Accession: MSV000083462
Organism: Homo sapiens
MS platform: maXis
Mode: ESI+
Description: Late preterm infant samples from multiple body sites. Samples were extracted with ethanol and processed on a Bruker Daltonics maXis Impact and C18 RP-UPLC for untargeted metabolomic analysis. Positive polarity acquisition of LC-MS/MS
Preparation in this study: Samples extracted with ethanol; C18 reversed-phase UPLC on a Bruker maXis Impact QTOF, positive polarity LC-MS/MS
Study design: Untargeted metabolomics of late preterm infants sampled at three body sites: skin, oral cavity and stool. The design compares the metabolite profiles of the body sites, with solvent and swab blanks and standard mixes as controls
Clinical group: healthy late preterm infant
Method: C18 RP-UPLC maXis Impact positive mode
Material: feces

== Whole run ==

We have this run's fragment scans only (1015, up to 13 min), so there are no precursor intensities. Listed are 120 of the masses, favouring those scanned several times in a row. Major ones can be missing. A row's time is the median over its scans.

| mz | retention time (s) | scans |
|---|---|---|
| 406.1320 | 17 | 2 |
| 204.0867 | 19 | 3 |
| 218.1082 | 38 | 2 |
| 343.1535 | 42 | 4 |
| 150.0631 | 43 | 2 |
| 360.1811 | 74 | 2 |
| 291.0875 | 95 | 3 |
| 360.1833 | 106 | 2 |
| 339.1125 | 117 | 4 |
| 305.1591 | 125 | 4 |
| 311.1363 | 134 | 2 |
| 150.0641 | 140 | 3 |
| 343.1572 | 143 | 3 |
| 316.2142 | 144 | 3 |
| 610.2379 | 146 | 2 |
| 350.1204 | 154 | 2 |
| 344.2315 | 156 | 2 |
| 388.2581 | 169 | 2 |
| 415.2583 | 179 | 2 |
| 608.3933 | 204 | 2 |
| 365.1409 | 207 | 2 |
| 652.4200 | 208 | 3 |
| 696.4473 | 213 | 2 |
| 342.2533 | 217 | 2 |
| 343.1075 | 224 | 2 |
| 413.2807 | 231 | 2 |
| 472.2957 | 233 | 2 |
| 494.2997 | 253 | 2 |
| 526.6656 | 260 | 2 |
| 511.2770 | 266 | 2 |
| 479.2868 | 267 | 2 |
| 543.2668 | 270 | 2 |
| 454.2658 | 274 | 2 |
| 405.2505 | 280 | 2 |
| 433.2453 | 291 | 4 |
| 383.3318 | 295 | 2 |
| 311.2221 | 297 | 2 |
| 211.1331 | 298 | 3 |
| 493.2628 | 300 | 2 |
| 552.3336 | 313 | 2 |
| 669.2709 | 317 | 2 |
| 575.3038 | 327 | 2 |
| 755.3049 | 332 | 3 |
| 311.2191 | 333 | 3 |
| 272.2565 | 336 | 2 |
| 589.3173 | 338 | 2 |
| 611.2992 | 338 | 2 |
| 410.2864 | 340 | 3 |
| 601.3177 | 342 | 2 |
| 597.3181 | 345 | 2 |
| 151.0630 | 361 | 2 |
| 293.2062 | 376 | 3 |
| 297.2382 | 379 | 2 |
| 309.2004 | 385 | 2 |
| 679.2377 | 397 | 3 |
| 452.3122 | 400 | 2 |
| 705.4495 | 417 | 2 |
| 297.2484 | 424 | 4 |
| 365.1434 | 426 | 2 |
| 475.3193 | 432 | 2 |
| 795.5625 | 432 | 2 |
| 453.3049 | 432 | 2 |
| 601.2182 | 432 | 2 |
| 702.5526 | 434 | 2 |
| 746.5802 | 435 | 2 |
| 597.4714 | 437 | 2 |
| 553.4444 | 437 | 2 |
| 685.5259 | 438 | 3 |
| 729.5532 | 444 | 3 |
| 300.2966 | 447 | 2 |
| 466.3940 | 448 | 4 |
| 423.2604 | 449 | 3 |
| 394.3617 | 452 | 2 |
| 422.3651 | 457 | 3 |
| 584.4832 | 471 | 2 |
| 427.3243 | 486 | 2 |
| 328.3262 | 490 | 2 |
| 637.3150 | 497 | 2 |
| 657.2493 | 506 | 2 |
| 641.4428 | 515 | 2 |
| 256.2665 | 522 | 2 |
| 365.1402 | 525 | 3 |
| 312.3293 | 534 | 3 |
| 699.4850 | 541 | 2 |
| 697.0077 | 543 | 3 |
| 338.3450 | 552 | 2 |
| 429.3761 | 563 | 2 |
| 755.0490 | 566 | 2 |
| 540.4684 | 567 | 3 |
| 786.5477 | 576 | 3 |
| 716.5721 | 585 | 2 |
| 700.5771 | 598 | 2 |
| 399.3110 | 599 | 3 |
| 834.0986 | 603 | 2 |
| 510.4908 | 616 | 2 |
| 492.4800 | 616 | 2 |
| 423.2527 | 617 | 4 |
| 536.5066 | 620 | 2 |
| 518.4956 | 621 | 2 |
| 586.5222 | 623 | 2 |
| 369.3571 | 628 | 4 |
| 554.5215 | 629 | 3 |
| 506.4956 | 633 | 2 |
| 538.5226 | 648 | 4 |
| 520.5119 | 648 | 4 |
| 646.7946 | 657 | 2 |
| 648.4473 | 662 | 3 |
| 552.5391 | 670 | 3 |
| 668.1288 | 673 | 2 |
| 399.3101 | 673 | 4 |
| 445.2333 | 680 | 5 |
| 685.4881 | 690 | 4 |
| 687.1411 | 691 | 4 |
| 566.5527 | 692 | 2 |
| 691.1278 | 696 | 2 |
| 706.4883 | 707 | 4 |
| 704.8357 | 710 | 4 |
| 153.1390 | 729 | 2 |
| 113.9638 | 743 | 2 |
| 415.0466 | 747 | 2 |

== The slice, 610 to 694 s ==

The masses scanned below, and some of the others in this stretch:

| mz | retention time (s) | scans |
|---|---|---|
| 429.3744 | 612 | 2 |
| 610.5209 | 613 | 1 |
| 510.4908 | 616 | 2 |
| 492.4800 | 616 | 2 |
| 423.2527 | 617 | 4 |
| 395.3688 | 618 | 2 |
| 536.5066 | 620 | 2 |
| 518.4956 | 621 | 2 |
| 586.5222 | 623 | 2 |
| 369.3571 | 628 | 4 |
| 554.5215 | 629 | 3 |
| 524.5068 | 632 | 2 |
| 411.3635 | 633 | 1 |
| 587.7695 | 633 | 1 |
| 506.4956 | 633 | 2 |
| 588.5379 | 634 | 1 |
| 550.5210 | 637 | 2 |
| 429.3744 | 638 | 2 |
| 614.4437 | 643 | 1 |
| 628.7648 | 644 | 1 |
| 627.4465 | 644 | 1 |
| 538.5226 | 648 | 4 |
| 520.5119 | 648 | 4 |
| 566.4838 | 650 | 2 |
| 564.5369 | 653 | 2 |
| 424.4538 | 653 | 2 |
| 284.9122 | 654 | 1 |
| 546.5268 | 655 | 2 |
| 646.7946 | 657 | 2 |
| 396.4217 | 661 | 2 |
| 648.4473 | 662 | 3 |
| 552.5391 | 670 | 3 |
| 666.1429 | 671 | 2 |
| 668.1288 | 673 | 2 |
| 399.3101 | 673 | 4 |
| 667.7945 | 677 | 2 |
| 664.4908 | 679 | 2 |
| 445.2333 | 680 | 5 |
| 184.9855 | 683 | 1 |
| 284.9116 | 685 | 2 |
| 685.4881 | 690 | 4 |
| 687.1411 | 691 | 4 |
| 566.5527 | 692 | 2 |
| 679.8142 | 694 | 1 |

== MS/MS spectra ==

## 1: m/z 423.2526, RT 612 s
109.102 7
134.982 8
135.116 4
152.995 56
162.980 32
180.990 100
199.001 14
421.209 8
Ion C20H40O7P+, likely [M+H]+ of C20H39O7P; structure open. A better scan would help confirm this.
Structure candidates for C20H39O7P [M+H]+, most likely first: dibutyl 2-dibutoxyphosphorylbutanedioate, CCCCOC(=O)CC(C(=O)OCCCC)P(=O)(OCCCC)OCCCC 0.30 | (1,4-dioctoxy-1,4-dioxobutan-2-yl)phosphonic acid, CCCCCCCCOC(=O)CC(C(=O)OCCCCCCCC)P(=O)(O)O 0.11 | other 0.59

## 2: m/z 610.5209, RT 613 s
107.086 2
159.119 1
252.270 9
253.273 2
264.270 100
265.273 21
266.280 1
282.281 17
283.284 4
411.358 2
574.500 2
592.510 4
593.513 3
Probably Cer 40:7;O2, C40H67NO3, as [M+H]+.

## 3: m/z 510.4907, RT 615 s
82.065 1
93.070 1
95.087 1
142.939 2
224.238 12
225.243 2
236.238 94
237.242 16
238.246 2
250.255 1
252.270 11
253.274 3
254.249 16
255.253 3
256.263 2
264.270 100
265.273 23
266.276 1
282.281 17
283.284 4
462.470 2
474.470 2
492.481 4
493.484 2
Peaks explained: 282.281 C18H36NO+, 264.270 C18H34N+, 254.249 C16H32NO+, 236.238 C16H30N+. A weak lead: Cer 32:1;O2, C32H63NO3, [M+H]+.

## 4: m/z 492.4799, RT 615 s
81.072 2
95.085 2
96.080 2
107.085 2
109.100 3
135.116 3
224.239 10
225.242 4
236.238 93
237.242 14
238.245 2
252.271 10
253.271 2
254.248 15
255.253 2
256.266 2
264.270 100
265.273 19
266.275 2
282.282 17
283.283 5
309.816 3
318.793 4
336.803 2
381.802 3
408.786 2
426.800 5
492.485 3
Appears at about the same time as scan 3, and the two masses fit one molecule, C32H63NO3, as [M+H]+ there and [M+H-H2O]+ here. Assigned ions: 282.282 C18H36NO+, 264.270 C18H34N+, 254.248 C16H32NO+, 236.238 C16H30N+. A weak lead: Cer 32:1;O2, C32H63NO3, [M+H-H2O]+.

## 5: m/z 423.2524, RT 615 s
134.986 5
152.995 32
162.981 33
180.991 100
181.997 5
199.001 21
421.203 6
Ion C20H40O7P+, likely [M+H]+ of C20H39O7P; structure open. A better scan would help confirm this.
Structure candidates for C20H39O7P [M+H]+, most likely first: dibutyl 2-dibutoxyphosphorylbutanedioate, CCCCOC(=O)CC(C(=O)OCCCC)P(=O)(OCCCC)OCCCC 0.30 | (1,4-dioctoxy-1,4-dioxobutan-2-yl)phosphonic acid, CCCCCCCCOC(=O)CC(C(=O)OCCCCCCCC)P(=O)(O)O 0.11 | other 0.59

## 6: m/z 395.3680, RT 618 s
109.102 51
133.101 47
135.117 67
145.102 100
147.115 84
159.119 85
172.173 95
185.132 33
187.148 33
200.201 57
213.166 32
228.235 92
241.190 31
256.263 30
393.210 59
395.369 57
Ion C29H47+, likely [M+H-2H2O]+ of C29H50O2; structure open. Likely class: Steroids and steroid derivatives. A better scan would help confirm this.

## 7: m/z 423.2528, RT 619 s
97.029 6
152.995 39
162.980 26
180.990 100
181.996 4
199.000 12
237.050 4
Ion C20H40O7P+, likely [M+H]+ of C20H39O7P; structure open. A better scan would help confirm this.
Structure candidates for C20H39O7P [M+H]+, most likely first: dibutyl 2-dibutoxyphosphorylbutanedioate, CCCCOC(=O)CC(C(=O)OCCCC)P(=O)(OCCCC)OCCCC 0.30 | (1,4-dioctoxy-1,4-dioxobutan-2-yl)phosphonic acid, CCCCCCCCOC(=O)CC(C(=O)OCCCCCCCC)P(=O)(O)O 0.11 | other 0.59

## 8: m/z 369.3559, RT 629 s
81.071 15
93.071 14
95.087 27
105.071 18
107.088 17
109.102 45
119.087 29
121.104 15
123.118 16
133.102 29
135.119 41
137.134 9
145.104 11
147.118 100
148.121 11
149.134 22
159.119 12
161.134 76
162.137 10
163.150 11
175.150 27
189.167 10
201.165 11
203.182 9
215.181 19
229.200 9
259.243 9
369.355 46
Ion C27H45+, likely [M+H-2H2O]+ of C27H48O2; structure open. Likely class: Steroids and steroid derivatives. A better scan would help confirm this.
Structure candidates for C27H48O2 [M+H-2H2O]+, most likely first: 5-beta-cholestan-3-beta,6-beta-diol, CC(C)CCCC(C)C1CCC2C3CC(O)C4CC(O)CCC4(C)C3CCC12C 0.10 | CC(C)CCCC(C)C1CCC2C3CCC4CC(O)CC(O)C4(C)C3CCC12C 0.05 | 5beta-cholestane-3alpha,7alpha-diol, CC(C)CCCC(C)C1CCC2C3C(O)CC4CC(O)CCC4(C)C3CCC12C 0.04 | 5alpha-Hydroxycholesterol, CC(C)CCCC(C)C1CCC2C3CCC4(O)CC(O)CCC4(C)C3CCC12C 0.04 | other 0.77

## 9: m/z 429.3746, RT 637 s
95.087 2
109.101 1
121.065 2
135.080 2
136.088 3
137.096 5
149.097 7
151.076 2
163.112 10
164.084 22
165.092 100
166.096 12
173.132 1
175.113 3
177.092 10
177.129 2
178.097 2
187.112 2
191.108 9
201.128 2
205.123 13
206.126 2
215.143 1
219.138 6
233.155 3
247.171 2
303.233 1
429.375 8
Assigned product ions: 205.123 C13H17O2+, 165.092 C10H13O2+. Ion C29H49O2+, likely [M+H]+ of C29H48O2; structure open. Likely class: Prenol lipids.

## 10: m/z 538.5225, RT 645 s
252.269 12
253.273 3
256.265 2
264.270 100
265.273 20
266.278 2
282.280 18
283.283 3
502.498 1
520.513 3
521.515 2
Fragments: 282.280 C18H36NO+, 264.270 C18H34N+, 252.269 C17H34N+. Probably Cer 34:1;O2, C34H67NO3, as [M+H]+.

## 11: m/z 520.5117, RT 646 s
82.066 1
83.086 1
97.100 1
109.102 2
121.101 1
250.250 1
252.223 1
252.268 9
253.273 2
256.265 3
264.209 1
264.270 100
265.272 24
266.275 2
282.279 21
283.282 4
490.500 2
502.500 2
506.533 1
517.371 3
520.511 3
Appears at about the same time as scan 10, and the two masses fit one molecule, C34H67NO3, as [M+H]+ there and [M+H-H2O]+ here. Fragments: 282.279 C18H36NO+, 264.270 C18H34N+. Probably Cer 34:1;O2, C34H67NO3, as [M+H-H2O]+.

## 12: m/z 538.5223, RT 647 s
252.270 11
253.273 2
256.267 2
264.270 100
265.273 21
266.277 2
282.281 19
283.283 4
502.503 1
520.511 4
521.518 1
Peaks explained: 282.281 C18H36NO+, 264.270 C18H34N+, 252.270 C17H34N+. Probably Cer 34:1;O2, C34H67NO3, as [M+H]+.

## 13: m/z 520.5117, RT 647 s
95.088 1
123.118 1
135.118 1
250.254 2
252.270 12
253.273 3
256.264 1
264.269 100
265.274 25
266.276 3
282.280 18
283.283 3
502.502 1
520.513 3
Appears at about the same time as scan 10, and the two masses fit one molecule, C34H67NO3, as [M+H]+ there and [M+H-H2O]+ here. Peaks explained: 282.280 C18H36NO+, 264.269 C18H34N+. Probably Cer 34:1;O2, C34H67NO3, as [M+H-H2O]+.

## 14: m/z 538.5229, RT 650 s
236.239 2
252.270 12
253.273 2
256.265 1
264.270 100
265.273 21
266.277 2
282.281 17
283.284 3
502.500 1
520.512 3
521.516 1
A weak lead: Cer 34:1;O2, C34H67NO3, [M+H]+. A better scan would help confirm this.

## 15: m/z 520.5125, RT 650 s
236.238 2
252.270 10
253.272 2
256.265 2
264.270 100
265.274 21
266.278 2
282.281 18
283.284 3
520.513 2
Comes out with scan 10, and the two masses fit one molecule, C34H67NO3, as [M+H]+ there and [M+H-H2O]+ here. Assigned product ions: 282.281 C18H36NO+, 264.270 C18H34N+, 252.270 C17H34N+. Probably Cer 34:1;O2, C34H67NO3, as [M+H-H2O]+.

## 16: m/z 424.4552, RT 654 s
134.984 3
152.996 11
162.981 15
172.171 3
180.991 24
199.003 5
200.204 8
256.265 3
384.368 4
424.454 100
The ion is C28H58NO+. A better scan would help confirm this.

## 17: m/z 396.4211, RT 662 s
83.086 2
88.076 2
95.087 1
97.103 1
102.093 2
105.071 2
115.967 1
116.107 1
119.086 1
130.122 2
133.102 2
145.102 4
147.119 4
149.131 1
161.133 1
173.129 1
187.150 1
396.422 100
Ion formula probably C26H54NO+. A better scan would help confirm this.

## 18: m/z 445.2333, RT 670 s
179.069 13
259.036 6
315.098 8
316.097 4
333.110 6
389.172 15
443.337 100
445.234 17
Neutral losses: C4H8 to 389.172. Peaks explained: 389.172 C16H31NaO7P+, 333.110 C12H23NaO7P+, 315.098 C12H21NaO6P+, 259.036 C8H13NaO6P+. Ion formula probably C20H39NaO7P+. Some main peaks are unassigned, so the spectrum may be mixed.

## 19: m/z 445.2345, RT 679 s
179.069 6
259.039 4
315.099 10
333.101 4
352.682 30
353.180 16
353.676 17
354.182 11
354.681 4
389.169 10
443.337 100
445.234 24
Neutral losses: C4H8 to 389.169. The ion is C20H39NaO7P+. This ion alone may not settle the call. Some main peaks are unassigned, so the spectrum may be mixed.

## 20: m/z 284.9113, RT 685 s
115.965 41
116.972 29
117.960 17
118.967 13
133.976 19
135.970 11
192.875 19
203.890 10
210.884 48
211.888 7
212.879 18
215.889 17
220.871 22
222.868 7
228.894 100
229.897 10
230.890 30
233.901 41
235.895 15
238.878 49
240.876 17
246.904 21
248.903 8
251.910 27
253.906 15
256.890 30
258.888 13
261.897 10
Likely inorganic or metal-containing ion.

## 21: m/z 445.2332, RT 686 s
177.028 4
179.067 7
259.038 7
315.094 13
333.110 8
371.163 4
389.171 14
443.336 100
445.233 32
Neutral losses: C4H8 to 389.171. Peaks explained: 389.171 C16H31NaO7P+, 333.110 C12H23NaO7P+, 259.038 C8H13NaO6P+. Ion formula probably C20H39NaO7P+. Some main peaks are unassigned, so the spectrum may be mixed.

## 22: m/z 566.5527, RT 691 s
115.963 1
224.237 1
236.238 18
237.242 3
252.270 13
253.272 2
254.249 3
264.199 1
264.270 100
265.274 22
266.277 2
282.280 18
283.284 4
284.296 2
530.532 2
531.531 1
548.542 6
Fragment formulas: 282.280 C18H36NO+, 264.270 C18H34N+, 236.238 C16H30N+. A weak lead: Cer 36:1;O2, C36H71NO3, [M+H]+.

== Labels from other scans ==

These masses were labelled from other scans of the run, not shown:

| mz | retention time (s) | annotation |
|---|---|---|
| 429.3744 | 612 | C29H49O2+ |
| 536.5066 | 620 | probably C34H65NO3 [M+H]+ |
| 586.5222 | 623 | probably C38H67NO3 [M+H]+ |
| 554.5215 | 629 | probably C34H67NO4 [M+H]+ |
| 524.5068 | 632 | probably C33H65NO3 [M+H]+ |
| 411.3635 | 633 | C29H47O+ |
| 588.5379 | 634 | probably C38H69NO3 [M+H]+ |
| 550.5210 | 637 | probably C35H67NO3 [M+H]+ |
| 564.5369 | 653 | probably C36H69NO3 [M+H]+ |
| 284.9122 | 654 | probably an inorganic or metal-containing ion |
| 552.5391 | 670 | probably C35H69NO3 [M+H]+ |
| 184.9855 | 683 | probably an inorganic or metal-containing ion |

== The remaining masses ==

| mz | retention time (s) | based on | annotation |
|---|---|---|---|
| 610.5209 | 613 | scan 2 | likely Cer 40:7;O2, C40H67NO3 [M+H]+ |
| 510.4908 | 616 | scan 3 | tentatively Cer 32:1;O2, C32H63NO3 [M+H]+ |
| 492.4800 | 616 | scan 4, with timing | probably [M+H-H2O]+ of the molecule that gives 510.4908 (tentatively Cer 32:1;O2) |
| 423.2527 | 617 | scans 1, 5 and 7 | probably C20H39O7P [M+H]+ |
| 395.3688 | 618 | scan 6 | probably C29H50O2 [M+H-2H2O]+ |
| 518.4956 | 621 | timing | probably [M+H-H2O]+ of the molecule that gives 536.5066 (C34H65NO3) |
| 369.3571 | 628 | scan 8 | probably C27H48O2 [M+H-2H2O]+ |
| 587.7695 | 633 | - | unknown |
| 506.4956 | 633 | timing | probably [M+H-H2O]+ of the molecule that gives 524.5068 (C33H65NO3) |
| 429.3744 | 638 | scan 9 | probably C29H48O2 [M+H]+ |
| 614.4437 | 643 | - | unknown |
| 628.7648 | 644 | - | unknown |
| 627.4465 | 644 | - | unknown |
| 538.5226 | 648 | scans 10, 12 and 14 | likely Cer 34:1;O2, C34H67NO3 [M+H]+ |
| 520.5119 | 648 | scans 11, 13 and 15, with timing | probably [M+H-H2O]+ of the molecule that gives 538.5226 (likely Cer 34:1;O2) |
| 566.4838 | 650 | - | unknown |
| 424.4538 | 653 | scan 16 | probably C28H58NO+ |
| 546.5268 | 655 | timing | probably [M+H-H2O]+ of the molecule that gives 564.5369 (C36H69NO3) |
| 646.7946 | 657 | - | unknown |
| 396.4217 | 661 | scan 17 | tentatively C26H54NO+ |
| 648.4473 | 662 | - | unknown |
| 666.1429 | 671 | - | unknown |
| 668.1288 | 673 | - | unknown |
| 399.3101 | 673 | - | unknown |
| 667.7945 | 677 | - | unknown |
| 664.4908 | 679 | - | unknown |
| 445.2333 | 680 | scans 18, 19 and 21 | tentatively C20H39NaO7P+ (the spectrum may be mixed) |
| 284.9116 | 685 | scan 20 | probably an inorganic or metal-containing ion |
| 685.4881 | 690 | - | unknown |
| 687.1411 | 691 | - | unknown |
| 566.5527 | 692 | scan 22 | tentatively Cer 36:1;O2, C36H71NO3 [M+H]+ |
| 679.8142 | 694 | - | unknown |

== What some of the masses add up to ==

- At 616 s, 2 masses probably come from one molecule, tentatively Cer 32:1;O2 (C32H63NO3): 510.4908 [M+H]+ and 492.4800 [M+H-H2O]+.
- At 620 s, 2 masses probably come from one molecule, C34H65NO3: 536.5066 [M+H]+ and 518.4956 [M+H-H2O]+.
- At 632 s, 2 masses probably come from one molecule, C33H65NO3: 524.5068 [M+H]+ and 506.4956 [M+H-H2O]+.
- At 648 s, 2 masses probably come from one molecule, likely Cer 34:1;O2 (C34H67NO3): 538.5226 [M+H]+ and 520.5119 [M+H-H2O]+.
- At 653 s, 2 masses probably come from one molecule, C36H69NO3: 564.5369 [M+H]+ and 546.5268 [M+H-H2O]+.